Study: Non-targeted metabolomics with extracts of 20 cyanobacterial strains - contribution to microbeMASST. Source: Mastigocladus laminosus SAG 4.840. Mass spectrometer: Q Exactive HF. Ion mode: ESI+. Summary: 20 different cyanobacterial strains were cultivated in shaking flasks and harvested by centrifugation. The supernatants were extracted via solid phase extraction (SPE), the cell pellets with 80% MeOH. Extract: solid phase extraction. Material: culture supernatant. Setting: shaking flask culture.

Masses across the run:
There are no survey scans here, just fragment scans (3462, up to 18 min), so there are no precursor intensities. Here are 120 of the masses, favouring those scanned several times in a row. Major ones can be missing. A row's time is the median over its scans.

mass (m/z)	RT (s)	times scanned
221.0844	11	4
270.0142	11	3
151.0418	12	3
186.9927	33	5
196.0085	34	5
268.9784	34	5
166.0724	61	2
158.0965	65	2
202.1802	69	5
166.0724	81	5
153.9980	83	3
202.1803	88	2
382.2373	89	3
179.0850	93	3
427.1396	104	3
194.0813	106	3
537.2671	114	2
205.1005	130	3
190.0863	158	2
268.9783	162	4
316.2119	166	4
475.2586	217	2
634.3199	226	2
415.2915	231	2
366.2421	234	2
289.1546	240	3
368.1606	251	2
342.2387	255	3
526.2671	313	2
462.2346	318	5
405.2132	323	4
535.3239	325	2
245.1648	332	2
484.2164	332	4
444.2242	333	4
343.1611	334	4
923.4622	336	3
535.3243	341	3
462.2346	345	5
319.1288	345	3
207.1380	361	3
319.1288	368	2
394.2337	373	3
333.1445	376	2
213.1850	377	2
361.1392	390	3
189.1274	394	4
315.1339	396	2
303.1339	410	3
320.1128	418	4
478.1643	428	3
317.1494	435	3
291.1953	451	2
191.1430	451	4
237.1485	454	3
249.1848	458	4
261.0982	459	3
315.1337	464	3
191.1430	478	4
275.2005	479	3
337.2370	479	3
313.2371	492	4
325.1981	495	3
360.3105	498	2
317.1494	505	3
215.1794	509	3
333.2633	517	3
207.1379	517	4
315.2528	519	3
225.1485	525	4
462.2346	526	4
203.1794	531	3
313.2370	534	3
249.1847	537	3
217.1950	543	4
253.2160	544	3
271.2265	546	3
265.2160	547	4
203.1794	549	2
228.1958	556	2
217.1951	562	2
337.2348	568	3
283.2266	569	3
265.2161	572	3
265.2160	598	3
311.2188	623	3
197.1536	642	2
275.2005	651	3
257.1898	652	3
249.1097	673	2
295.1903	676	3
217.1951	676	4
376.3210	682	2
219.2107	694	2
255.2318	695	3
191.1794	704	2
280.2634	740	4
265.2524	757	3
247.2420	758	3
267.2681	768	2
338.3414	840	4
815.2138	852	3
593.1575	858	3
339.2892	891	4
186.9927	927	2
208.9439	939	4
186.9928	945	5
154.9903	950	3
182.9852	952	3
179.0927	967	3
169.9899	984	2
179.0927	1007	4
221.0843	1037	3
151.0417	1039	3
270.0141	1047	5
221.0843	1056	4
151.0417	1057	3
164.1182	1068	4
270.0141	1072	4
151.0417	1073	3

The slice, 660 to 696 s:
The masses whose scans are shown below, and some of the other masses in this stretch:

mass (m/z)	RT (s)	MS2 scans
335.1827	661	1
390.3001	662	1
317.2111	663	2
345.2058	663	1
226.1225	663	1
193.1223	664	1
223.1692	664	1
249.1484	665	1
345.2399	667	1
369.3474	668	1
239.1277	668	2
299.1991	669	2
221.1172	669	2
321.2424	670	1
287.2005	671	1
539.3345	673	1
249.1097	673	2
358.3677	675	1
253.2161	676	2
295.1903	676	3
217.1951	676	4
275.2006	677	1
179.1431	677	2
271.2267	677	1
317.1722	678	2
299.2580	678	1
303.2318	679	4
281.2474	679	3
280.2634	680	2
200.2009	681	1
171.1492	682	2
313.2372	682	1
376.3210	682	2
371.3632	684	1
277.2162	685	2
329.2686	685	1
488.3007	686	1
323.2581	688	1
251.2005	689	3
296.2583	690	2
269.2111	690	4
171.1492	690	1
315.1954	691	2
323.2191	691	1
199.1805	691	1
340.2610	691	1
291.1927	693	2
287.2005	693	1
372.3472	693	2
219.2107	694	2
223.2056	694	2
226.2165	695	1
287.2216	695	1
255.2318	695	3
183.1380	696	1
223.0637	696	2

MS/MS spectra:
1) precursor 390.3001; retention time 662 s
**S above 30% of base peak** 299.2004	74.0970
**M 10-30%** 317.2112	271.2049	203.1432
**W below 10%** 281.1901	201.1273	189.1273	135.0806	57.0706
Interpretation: Ion formula C24H40NO3+; adduct and structure open. Confidence 0.99. Likely class: Prenol lipids.
Annotated peaks:
- 317.2112 C20H29O3+ (C4H11N lost)
- 203.1432 C14H19O+
- 201.1273 C14H17O+
- 189.1273 C13H17O+
- 135.0806 C9H11O+
- 57.0706 C4H9+

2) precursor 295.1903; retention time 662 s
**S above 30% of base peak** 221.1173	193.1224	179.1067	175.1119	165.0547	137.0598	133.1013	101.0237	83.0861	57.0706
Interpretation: Ion formula C17H27O4+; adduct and structure open. Confidence 0.99.
Possible structures for C17H26O4 [M+H]+ (probability):
- 14% CC(C)(C)C1=CC(O)(CCC(=O)O)C=C(C(C)(C)C)C1=O
- 86% none of these
Annotated peaks:
- 221.1173 C13H17O3+ (C4H10O lost)
- 193.1224 C12H17O2+
- 179.1067 C11H15O2+
- 175.1119 C12H15O+
- 165.0547 C9H9O3+
- 137.0598 C8H9O2+
- 133.1013 C10H13+
- 101.0237 C4H5O3+
- 83.0861 C6H11+
- 57.0706 C4H9+

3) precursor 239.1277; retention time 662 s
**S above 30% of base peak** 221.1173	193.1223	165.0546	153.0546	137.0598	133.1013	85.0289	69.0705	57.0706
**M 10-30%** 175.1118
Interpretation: Ion formula C13H19O4+; adduct and structure open. Confidence 0.99.
Annotated peaks:
- 221.1173 C13H17O3+ (H2O lost)
- 193.1223 C12H17O2+ (CH2O2 lost)
- 175.1118 C12H15O+ (CH2O2 + H2O lost)
- 165.0546 C9H9O3+ (C4H10O lost)
- 153.0546 C8H9O3+ (C5H10O lost)
- 137.0598 C8H9O2+
- 133.1013 C10H13+
- 85.0289 C4H5O2+
- 69.0705 C5H9+
- 57.0706 C4H9+

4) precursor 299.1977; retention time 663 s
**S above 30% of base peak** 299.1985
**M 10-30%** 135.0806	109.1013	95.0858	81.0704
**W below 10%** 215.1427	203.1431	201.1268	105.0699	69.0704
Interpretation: Small ions: 135.0806 C9H11O+, 109.1013 C8H13+, 105.0699 C8H9+, 95.0858 C7H11+, 81.0704 C6H9+, 69.0704 C5H9+.

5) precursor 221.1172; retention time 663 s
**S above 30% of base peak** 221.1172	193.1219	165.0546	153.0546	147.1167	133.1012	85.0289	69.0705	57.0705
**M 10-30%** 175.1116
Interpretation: Ion formula C13H17O3+; adduct and structure open. Confidence 1.00.
Annotated peaks:
- 221.1172 precursor
- 193.1219 C12H17O2+ (CO lost)
- 175.1116 C12H15O+ (CH2O2 lost)
- 165.0546 C9H9O3+ (C4H8 lost)
- 153.0546 C8H9O3+ (C5H8 lost)
- 147.1167 C11H15+ (C2H2O3 lost)
- 133.1012 C10H13+ (C3H4O3 lost)
- 85.0289 C4H5O2+
- 69.0705 C5H9+
- 57.0705 C4H9+

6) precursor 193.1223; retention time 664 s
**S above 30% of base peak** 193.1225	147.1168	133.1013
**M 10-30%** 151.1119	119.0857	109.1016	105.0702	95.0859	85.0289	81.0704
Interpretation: Ion formula C12H17O2+; adduct and structure open. Confidence 1.00.
Annotated peaks:
- 193.1225 precursor
- 151.1119 C10H15O+ (C2H2O lost)
- 147.1168 C11H15+ (CH2O2 lost)
- 133.1013 C10H13+ (C2H4O2 lost)
- 119.0857 C9H11+ (C3H6O2 lost)
- 109.1016 C8H13+ (C4H4O2 lost)
- 105.0702 C8H9+ (C4H8O2 lost)
- 95.0859 C7H11+ (C5H6O2 lost)
- 85.0289 C4H5O2+
- 81.0704 C6H9+

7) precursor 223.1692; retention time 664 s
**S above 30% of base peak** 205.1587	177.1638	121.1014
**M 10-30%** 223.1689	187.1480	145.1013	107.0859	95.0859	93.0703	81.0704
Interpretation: Likely formula C14H22O2 ([M+H]+, ion C14H23O2+). Confidence 0.82.
Annotated peaks:
- 223.1689 precursor
- 205.1587 C14H21O+ (H2O lost)
- 187.1480 C14H19+ (2 H2O lost)
- 177.1638 C13H21+ (CH2O2 lost)
- 145.1013 C11H13+
- 121.1014 C9H13+
- 107.0859 C8H11+
- 95.0859 C7H11+
- 93.0703 C7H9+
- 81.0704 C6H9+

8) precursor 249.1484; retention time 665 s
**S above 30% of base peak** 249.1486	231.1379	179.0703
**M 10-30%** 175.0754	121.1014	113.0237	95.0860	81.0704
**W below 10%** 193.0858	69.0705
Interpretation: Likely formula C15H20O3 ([M+H]+, ion C15H21O3+). Confidence 0.77.
Annotated peaks:
- 249.1486 precursor
- 231.1379 C15H19O2+ (H2O lost)
- 193.0858 C11H13O3+ (C4H8 lost)
- 179.0703 C10H11O3+ (C5H10 lost)
- 175.0754 C11H11O2+ (C4H10O lost)
- 121.1014 C9H13+
- 113.0237 C5H5O3+
- 95.0860 C7H11+
- 81.0704 C6H9+
- 69.0705 C5H9+

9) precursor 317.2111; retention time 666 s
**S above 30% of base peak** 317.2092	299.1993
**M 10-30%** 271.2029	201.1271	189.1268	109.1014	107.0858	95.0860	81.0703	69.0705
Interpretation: Small ions: 109.1014 C8H13+, 107.0858 C8H11+, 95.0860 C7H11+, 81.0703 C6H9+, 69.0705 C5H9+.

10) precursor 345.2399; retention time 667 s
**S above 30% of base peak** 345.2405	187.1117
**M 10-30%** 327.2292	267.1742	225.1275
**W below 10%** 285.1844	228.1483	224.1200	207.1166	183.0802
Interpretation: Best ion formula, uncertain: C20H34NaO3+. This ion alone may not settle the call. Confidence 0.84.
Annotated peaks:
- 345.2405 precursor
- 228.1483 C14H21NaO+•
- 187.1117 C13H15O+

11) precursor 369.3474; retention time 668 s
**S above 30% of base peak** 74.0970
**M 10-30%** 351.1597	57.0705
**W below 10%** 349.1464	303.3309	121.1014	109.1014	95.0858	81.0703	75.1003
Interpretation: Ion formula C22H45N2O2+; adduct and structure open. Confidence 0.96.
Annotated peaks:
- 109.1014 C8H13+
- 95.0858 C7H11+
- 74.0970 C4H12N+
- 57.0705 C4H9+

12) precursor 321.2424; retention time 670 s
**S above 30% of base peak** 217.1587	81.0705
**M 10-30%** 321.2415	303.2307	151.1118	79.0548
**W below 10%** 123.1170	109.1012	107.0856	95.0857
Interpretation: Likely formula C20H32O3 ([M+H]+, ion C20H33O3+). Confidence 0.82.
Annotated peaks:
- 321.2415 precursor
- 217.1587 C15H21O+
- 151.1118 C10H15O+
- 123.1170 C9H15+
- 109.1012 C8H13+
- 107.0856 C8H11+
- 95.0857 C7H11+
- 81.0705 C6H9+
- 79.0548 C6H7+

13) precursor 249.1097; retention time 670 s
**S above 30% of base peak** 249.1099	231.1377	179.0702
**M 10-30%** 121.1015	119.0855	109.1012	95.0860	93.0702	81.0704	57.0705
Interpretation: Likely formula C12H18O4 ([M+Na]+, ion C12H18NaO4+). A better scan would help confirm this. Confidence 0.84.
Annotated peaks:
- 249.1099 precursor
- 179.0702 C10H11O3+
- 121.1015 C9H13+
- 119.0855 C9H11+
- 109.1012 C8H13+
- 95.0860 C7H11+
- 93.0702 C7H9+
- 81.0704 C6H9+
- 57.0705 C4H9+

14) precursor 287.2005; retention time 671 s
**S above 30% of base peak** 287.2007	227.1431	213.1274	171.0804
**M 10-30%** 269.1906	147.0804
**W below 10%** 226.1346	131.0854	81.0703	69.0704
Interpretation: Ion formula C19H27O2+; adduct and structure open. Confidence 1.00.
Annotated peaks:
- 287.2007 precursor
- 269.1906 C19H25O+ (H2O lost)
- 227.1431 C16H19O+ (C3H8O lost)
- 213.1274 C15H17O+ (C4H10O lost)
- 171.0804 C12H11O+
- 147.0804 C10H11O+
- 131.0854 C10H11+
- 81.0703 C6H9+
- 69.0704 C5H9+

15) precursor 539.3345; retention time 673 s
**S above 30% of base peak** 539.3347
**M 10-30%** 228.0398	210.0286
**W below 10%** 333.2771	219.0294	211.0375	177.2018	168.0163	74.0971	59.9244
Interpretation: Best ion formula, uncertain: C31H48NaO6+. Confidence 0.62.
Possible structures for C31H48O6 [M+Na]+ (probability):
- 18% Fusidic acid, CC(=O)OC1CC2(C)C(CC(O)C3C4(C)CCC(O)C(C)C4CCC32C)C1=C(CCC=C(C)C)C(=O)O
- 82% none of these
Annotated peaks:
- 539.3347 precursor
- 333.2771 C20H38NaO2+
- 228.0398 C11H9NaO4+•
- 219.0294 C11H7O5+
- 211.0375 C11H8NaO3+
- 210.0286 C11H7NaO3+•

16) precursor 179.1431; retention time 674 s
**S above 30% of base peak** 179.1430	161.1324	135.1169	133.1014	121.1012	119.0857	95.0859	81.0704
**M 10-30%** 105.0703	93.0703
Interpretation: Level 3: related to the [M+H-2H2O]+ ion of 10-Hydroxydecanoic acid, O=C(O)CCCCCCCCCO, with +C2H2 (+26.0157 Da). That gives C12H19O+. Most simply C2H2 more (two carbons and a double bond), position undetermined. The scaffold is a hypothesis.
Annotated peaks:
- 179.1430 precursor
- 161.1324 C12H17+ (H2O lost)
- 135.1169 C10H15+ (C2H4O lost)
- 133.1014 C10H13+ (C2H6O lost)
- 121.1012 C9H13+ (C3H6O lost)
- 119.0857 C9H11+ (C3H8O lost)
- 105.0703 C8H9+ (C4H10O lost)
- 95.0859 C7H11+ (C5H8O lost)
- 93.0703 C7H9+ (C5H10O lost)
- 81.0704 C6H9+ (C6H10O lost)

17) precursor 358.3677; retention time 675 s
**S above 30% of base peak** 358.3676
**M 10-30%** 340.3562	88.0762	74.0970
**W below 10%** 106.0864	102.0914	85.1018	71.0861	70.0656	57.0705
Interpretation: Ion formula C22H48NO2+; adduct and structure open. Confidence 1.00.
Annotated peaks:
- 358.3676 precursor
- 85.1018 C6H13+
- 71.0861 C5H11+
- 57.0705 C4H9+

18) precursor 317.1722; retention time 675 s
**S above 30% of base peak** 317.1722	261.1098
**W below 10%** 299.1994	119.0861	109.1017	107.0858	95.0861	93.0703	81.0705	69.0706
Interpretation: Likely formula C17H26O4 ([M+Na]+, ion C17H26NaO4+). Confidence 0.75.
Annotated peaks:
- 317.1722 precursor
- 261.1098 C13H18NaO4+ (C4H8 lost)
- 119.0861 C9H11+
- 109.1017 C8H13+
- 107.0858 C8H11+
- 95.0861 C7H11+
- 93.0703 C7H9+
- 81.0705 C6H9+
- 69.0706 C5H9+

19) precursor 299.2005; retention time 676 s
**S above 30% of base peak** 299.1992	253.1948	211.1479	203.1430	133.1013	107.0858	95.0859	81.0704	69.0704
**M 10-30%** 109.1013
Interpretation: Ion formula C20H27O2+; adduct and structure open. Confidence 0.99.
Possible structures (probability):
- 7% CC(C)c1ccc2c(c1)C(O)CC1C(C)(C(=O)O)CCCC21C as [M+H-H2O]+
- 5% CC(C)c1ccc2c(c1)CC=C1C(C)(C(=O)O)CCCC12C as [M+H]+
- 4% CC(C)c1ccc2c(c1)CC1OC(=O)C3(C)CCCC2(C)C13 as [M+H]+
- 84% none of these
Annotated peaks:
- 299.1992 precursor
- 253.1948 C19H25+ (CH2O2 lost)
- 211.1479 C16H19+ (C4H8O2 lost)
- 203.1430 C14H19O+ (C6H8O lost)
- 133.1013 C10H13+
- 109.1013 C8H13+
- 107.0858 C8H11+
- 95.0859 C7H11+
- 81.0704 C6H9+
- 69.0704 C5H9+

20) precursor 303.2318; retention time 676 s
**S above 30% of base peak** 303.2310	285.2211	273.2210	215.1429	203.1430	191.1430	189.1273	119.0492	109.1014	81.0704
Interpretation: Ion formula C20H31O2+; adduct and structure open. Confidence 1.00.
Annotated peaks:
- 303.2310 precursor
- 285.2211 C20H29O+ (H2O lost)
- 273.2210 C19H29O+ (CH2O lost)
- 215.1429 C15H19O+ (C5H12O lost)
- 203.1430 C14H19O+
- 191.1430 C13H19O+
- 189.1273 C13H17O+
- 119.0492 C8H7O+
- 109.1014 C8H13+
- 81.0704 C6H9+

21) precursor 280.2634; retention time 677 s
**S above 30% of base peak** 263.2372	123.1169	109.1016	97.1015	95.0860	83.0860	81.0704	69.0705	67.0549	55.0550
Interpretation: A weak lead: FA 18:2 amide, C18H33NO, [M+H]+. Confidence 0.66.
Annotated peaks:
- 263.2372 C18H31O+ (NH3 lost)
- 123.1169 C9H15+
- 109.1016 C8H13+
- 97.1015 C7H13+
- 95.0860 C7H11+
- 83.0860 C6H11+
- 81.0704 C6H9+
- 69.0705 C5H9+
- 67.0549 C5H7+
- 55.0550 C4H7+

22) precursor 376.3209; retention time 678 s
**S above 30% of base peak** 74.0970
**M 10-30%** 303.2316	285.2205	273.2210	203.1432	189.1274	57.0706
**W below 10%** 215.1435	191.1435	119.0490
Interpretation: Best ion formula, uncertain: C24H42NO2+. Confidence 0.85.
Annotated peaks:
- 273.2210 C19H29O+
- 203.1432 C14H19O+
- 191.1435 C13H19O+
- 189.1274 C13H17O+
- 119.0490 C8H7O+
- 74.0970 C4H12N+
- 57.0706 C4H9+

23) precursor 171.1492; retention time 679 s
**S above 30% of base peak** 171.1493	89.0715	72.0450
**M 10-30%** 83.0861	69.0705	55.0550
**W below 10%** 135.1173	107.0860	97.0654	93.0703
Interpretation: Tentatively 3-Cyclohexyl-1,1-dimethylurea, CN(C)C(=O)NC1CCCCC1 or a related isomer (C9H18N2O, [M+H]+). Confidence 0.56.
Possible structures for C9H18N2O [M+H]+ (probability):
- 30% 3-Cyclohexyl-1,1-dimethylurea, CN(C)C(=O)NC1CCCCC1
- 70% none of these
Annotated peaks:
- 171.1493 precursor
- 107.0860 C8H11+
- 97.0654 C6H9O+ (C3H10N2 lost)
- 93.0703 C7H9+
- 89.0715 C3H9N2O+ (C6H10 lost)
- 83.0861 C6H11+ (C3H8N2O lost)
- 72.0450 C3H6NO+ (C6H13N lost)
- 69.0705 C5H9+
- 55.0550 C4H7+

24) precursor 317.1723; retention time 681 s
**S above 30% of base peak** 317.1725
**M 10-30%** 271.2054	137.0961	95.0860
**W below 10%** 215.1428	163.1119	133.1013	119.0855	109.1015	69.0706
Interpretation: Likely formula C17H26O4 ([M+Na]+, ion C17H26NaO4+). This ion alone may not settle the call. Confidence 0.75.
Annotated peaks:
- 317.1725 precursor
- 215.1428 C15H19O+
- 163.1119 C11H15O+
- 137.0961 C9H13O+
- 133.1013 C10H13+
- 119.0855 C9H11+
- 109.1015 C8H13+
- 95.0860 C7H11+
- 69.0706 C5H9+

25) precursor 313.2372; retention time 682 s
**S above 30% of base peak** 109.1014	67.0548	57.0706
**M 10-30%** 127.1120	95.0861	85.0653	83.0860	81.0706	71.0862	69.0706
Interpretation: Likely formula C18H32O4 ([M+H]+, ion C18H33O4+). Confidence 0.72.
Annotated peaks:
- 127.1120 C8H15O+
- 109.1014 C8H13+
- 95.0861 C7H11+
- 85.0653 C5H9O+
- 83.0860 C6H11+
- 81.0706 C6H9+
- 71.0862 C5H11+
- 69.0706 C5H9+
- 67.0548 C5H7+
- 57.0706 C4H9+

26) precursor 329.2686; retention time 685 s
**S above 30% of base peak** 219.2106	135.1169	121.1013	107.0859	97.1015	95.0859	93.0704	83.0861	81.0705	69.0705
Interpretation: [M+H]+ of MG 16:1, C19H36O4. Confidence 0.98.
Annotated peaks:
- 219.2106 C16H27+
- 135.1169 C10H15+
- 121.1013 C9H13+
- 107.0859 C8H11+
- 97.1015 C7H13+
- 95.0859 C7H11+
- 93.0704 C7H9+
- 83.0861 C6H11+
- 81.0705 C6H9+
- 69.0705 C5H9+

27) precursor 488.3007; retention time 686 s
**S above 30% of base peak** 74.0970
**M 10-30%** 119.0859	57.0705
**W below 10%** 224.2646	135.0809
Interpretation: Ranked ion formulas (unconfirmed): C28H42NO6+ 0.65. Assuming C28H42NO6+: assigned ions: 135.0809 C9H11O+, 119.0859 C9H11+, 57.0705 C4H9+.

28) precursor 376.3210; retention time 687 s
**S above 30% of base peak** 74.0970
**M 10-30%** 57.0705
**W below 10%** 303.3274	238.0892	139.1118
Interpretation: Best ion formula, uncertain: C24H42NO2+. Confidence 0.76.
Annotated peaks:
- 74.0970 C4H12N+
- 57.0705 C4H9+

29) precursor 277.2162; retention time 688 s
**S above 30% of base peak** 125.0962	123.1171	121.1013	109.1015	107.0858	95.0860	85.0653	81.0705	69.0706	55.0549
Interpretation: Ranked ion formulas (unconfirmed): C18H29O2+ 0.93. Assuming C18H29O2+: assigned ions: 125.0962 C8H13O+, 123.1171 C9H15+, 121.1013 C9H13+, 109.1015 C8H13+, 107.0858 C8H11+, 95.0860 C7H11+, 85.0653 C5H9O+, 81.0705 C6H9+, 69.0706 C5H9+, 55.0549 C4H7+.

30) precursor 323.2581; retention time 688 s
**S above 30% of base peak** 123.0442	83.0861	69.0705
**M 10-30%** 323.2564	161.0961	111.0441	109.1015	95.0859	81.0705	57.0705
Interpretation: Ion formula C20H35O3+; adduct and structure open. Confidence 1.00.
Annotated peaks:
- 323.2564 precursor
- 161.0961 C11H13O+
- 123.0442 C7H7O2+
- 111.0441 C6H7O2+
- 109.1015 C8H13+
- 95.0859 C7H11+
- 83.0861 C6H11+
- 81.0705 C6H9+
- 69.0705 C5H9+
- 57.0705 C4H9+

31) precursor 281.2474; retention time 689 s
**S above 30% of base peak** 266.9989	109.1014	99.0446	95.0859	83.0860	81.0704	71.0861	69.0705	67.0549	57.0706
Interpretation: Ion formula C18H33O2+; adduct and structure open. Confidence 1.00.
Annotated peaks:
- 109.1014 C8H13+
- 99.0446 C5H7O2+
- 95.0859 C7H11+
- 83.0860 C6H11+
- 81.0704 C6H9+
- 71.0861 C5H11+
- 69.0705 C5H9+
- 67.0549 C5H7+
- 57.0706 C4H9+

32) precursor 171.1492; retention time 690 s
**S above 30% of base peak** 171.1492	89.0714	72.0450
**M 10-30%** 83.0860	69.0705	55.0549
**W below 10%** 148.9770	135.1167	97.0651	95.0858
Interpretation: Tentatively 3-Cyclohexyl-1,1-dimethylurea, CN(C)C(=O)NC1CCCCC1 or a related isomer (C9H18N2O, [M+H]+). Confidence 0.57.
Possible structures for C9H18N2O [M+H]+ (probability):
- 30% 3-Cyclohexyl-1,1-dimethylurea, CN(C)C(=O)NC1CCCCC1
- 70% none of these
Annotated peaks:
- 171.1492 precursor
- 89.0714 C3H9N2O+ (C6H10 lost)
- 83.0860 C6H11+ (C3H8N2O lost)
- 72.0450 C3H6NO+ (C6H13N lost)
- 69.0705 C5H9+
- 55.0549 C4H7+

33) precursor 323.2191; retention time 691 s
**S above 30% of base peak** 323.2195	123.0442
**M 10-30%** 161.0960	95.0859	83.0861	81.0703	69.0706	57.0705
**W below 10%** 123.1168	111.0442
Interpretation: Ion formula C17H32NaO4+; adduct and structure open. This ion alone may not settle the call. Confidence 0.98.
Annotated peaks:
- 323.2195 precursor
- 161.0960 C11H13O+
- 123.1168 C9H15+
- 123.0442 C7H7O2+
- 111.0442 C6H7O2+
- 95.0859 C7H11+
- 83.0861 C6H11+
- 81.0703 C6H9+
- 69.0706 C5H9+
- 57.0705 C4H9+

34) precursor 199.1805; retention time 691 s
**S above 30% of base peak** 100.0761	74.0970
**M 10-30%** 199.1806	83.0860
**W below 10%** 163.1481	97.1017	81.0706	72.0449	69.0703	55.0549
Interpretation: Likely formula C11H22N2O ([M+H]+, ion C11H23N2O+). Confidence 0.94.
Possible structures for C11H22N2O [M+H]+ (probability):
- 20% 3-cyclohexyl-1,1-diethylurea, CCN(CC)C(=O)NC1CCCCC1
- 80% none of these
Annotated peaks:
- 199.1806 precursor
- 100.0761 C5H10NO+ (C6H13N lost)
- 97.1017 C7H13+
- 83.0860 C6H11+
- 81.0706 C6H9+
- 74.0970 C4H12N+
- 72.0449 C3H6NO+
- 69.0703 C5H9+
- 55.0549 C4H7+

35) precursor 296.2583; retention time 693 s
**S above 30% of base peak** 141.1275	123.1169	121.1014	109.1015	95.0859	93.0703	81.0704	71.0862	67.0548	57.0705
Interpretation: Ion formula C18H34NO2+; adduct and structure open. Confidence 1.00.
Annotated peaks:
- 141.1275 C9H17O+
- 123.1169 C9H15+
- 121.1014 C9H13+
- 109.1015 C8H13+
- 95.0859 C7H11+
- 93.0703 C7H9+
- 81.0704 C6H9+
- 71.0862 C5H11+
- 67.0548 C5H7+
- 57.0705 C4H9+

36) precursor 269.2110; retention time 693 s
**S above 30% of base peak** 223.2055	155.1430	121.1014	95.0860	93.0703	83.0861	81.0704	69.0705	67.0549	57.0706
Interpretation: Ion formula C16H29O3+; adduct and structure open. Confidence 0.98.
Annotated peaks:
- 223.2055 C15H27O+ (CH2O2 lost)
- 155.1430 C10H19O+
- 121.1014 C9H13+
- 95.0860 C7H11+
- 93.0703 C7H9+
- 83.0861 C6H11+
- 81.0704 C6H9+
- 69.0705 C5H9+
- 67.0549 C5H7+
- 57.0706 C4H9+

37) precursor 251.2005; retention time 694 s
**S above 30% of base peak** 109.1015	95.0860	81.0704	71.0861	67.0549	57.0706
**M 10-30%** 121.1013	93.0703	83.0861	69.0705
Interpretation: Ion formula C16H27O2+; adduct and structure open. Confidence 1.00.
Annotated peaks:
- 121.1013 C9H13+
- 109.1015 C8H13+
- 95.0860 C7H11+
- 93.0703 C7H9+
- 83.0861 C6H11+
- 81.0704 C6H9+
- 71.0861 C5H11+
- 69.0705 C5H9+
- 67.0549 C5H7+
- 57.0706 C4H9+

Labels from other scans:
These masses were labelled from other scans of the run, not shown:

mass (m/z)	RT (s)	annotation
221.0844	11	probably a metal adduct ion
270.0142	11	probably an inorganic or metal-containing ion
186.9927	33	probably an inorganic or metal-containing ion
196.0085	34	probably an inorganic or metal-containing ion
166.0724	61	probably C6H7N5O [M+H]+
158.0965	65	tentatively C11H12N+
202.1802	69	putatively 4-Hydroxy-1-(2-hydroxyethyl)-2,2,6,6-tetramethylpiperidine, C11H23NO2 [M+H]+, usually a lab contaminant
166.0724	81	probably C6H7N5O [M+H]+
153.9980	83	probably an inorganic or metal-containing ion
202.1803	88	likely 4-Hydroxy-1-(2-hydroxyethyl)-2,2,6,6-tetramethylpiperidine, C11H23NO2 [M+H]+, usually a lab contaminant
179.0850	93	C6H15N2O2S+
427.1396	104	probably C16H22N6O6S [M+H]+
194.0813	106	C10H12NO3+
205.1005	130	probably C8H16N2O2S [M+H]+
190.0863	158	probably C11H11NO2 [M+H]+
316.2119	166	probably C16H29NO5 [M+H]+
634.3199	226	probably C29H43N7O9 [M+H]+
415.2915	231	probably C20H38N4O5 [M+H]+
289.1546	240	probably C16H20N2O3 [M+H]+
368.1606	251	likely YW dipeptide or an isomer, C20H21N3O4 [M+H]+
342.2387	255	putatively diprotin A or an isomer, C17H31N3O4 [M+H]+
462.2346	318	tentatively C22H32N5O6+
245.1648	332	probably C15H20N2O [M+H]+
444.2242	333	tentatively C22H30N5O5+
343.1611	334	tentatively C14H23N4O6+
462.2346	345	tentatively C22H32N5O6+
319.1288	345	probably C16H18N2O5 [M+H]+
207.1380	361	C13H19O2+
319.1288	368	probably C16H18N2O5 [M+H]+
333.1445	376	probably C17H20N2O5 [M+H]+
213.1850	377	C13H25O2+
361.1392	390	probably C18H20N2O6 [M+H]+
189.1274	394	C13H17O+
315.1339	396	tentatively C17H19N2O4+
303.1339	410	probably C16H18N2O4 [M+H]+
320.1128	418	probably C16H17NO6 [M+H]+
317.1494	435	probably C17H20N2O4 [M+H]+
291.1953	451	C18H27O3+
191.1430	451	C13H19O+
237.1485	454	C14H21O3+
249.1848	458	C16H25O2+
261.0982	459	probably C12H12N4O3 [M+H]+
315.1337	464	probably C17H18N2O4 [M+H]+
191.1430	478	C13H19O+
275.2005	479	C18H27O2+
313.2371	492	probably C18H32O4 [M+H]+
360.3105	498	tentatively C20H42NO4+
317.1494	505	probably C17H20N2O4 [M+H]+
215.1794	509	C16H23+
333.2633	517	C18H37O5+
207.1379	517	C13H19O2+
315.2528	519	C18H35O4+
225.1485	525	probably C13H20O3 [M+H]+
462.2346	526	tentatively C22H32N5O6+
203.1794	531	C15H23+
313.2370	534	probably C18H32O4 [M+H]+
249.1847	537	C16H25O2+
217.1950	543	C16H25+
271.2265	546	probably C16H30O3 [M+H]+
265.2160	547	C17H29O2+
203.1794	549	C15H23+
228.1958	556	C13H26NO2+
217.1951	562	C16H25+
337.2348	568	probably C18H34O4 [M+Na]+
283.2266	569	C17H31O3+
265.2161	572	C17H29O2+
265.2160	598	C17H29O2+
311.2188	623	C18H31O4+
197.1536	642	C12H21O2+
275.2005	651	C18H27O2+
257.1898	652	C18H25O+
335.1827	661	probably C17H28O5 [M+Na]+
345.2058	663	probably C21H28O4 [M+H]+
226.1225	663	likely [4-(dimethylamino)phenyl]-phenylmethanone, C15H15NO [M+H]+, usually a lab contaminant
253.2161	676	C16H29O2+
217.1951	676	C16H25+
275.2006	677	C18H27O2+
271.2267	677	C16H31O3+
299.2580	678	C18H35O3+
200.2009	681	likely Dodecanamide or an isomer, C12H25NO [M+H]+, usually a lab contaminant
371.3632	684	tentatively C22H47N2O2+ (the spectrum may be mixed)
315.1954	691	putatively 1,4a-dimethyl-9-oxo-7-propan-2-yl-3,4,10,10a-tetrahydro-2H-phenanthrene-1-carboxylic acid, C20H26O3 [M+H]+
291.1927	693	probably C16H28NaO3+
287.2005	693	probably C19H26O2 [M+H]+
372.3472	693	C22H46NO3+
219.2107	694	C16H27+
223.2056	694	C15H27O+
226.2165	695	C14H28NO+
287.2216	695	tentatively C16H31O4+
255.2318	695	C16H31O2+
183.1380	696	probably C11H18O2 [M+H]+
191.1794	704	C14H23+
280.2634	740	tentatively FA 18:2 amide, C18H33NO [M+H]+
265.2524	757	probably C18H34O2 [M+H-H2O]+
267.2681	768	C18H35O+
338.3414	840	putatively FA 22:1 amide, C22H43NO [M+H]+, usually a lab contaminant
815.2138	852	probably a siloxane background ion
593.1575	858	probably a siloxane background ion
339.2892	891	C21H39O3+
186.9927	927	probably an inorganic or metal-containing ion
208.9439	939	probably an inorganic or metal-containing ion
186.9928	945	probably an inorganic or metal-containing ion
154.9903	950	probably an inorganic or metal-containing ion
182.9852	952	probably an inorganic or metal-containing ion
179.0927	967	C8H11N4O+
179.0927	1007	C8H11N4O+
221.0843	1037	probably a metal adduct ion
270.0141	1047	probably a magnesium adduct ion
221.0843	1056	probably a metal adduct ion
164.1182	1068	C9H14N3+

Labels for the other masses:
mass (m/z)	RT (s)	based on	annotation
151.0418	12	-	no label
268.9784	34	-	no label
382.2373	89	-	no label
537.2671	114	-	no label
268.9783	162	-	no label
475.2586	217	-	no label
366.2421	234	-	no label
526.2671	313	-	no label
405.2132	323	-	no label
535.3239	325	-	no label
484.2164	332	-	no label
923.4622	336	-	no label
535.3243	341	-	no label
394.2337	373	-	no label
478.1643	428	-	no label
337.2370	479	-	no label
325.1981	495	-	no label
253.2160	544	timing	probably [M+H-H2O]+ of the molecule that gives 271.2265 (C16H30O3)
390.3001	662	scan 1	C24H40NO3+
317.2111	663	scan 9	no label
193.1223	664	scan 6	C12H17O2+
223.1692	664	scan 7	probably C14H22O2 [M+H]+
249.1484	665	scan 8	probably C15H20O3 [M+H]+
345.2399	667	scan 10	tentatively C20H34NaO3+
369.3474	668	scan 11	C22H45N2O2+
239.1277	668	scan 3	C13H19O4+
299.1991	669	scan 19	C20H27O2+
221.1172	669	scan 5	C13H17O3+
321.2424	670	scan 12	probably C20H32O3 [M+H]+
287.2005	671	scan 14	C19H27O2+
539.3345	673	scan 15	tentatively C31H48NaO6+
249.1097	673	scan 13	probably C12H18O4 [M+Na]+
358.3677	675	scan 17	C22H48NO2+
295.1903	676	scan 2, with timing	probably [M+H]+ of the molecule that gives 317.1722 (C17H26O4)
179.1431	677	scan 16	C12H19O+
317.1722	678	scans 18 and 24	probably C17H26O4 [M+Na]+
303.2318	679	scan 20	C20H31O2+
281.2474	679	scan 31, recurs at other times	C18H33O2+ (perhaps background, or a peak's tail)
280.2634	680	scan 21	tentatively FA 18:2 amide, C18H33NO [M+H]+
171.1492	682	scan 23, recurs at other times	tentatively 3-Cyclohexyl-1,1-dimethylurea or an isomer, C9H18N2O [M+H]+ (perhaps background, or a peak's tail)
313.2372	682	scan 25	probably C18H32O4 [M+H]+
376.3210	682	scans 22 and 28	tentatively C24H42NO2+
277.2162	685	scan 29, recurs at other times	no label (perhaps background, or a peak's tail)
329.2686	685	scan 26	MG 16:1, C19H36O4 [M+H]+
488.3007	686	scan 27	no label
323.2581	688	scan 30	C20H35O3+
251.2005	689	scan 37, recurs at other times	C16H27O2+ (perhaps background, or a peak's tail)
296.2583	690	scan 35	C18H34NO2+
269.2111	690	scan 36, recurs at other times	C16H29O3+ (perhaps background, or a peak's tail)
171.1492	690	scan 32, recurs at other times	tentatively 3-Cyclohexyl-1,1-dimethylurea or an isomer, C9H18N2O [M+H]+ (perhaps background, or a peak's tail)
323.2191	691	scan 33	probably C17H32NaO4+
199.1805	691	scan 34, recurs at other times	probably C11H22N2O [M+H]+ (perhaps background, or a peak's tail)
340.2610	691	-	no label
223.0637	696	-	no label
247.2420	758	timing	probably [M+H-2H2O]+ of the molecule that gives 265.2524 (C18H34O2)
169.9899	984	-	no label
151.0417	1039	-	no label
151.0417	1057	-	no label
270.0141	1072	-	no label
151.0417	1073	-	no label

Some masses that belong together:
- At 546 s, 2 masses probably come from one molecule, C16H30O3: 271.2265 [M+H]+ and 253.2160 [M+H-H2O]+.
- At 678 s, 2 masses probably come from one molecule, C17H26O4: 317.1722 [M+Na]+ and 295.1903 [M+H]+.
- At 757 s, 2 masses probably come from one molecule, C18H34O2: 265.2524 [M+H-H2O]+ and 247.2420 [M+H-2H2O]+.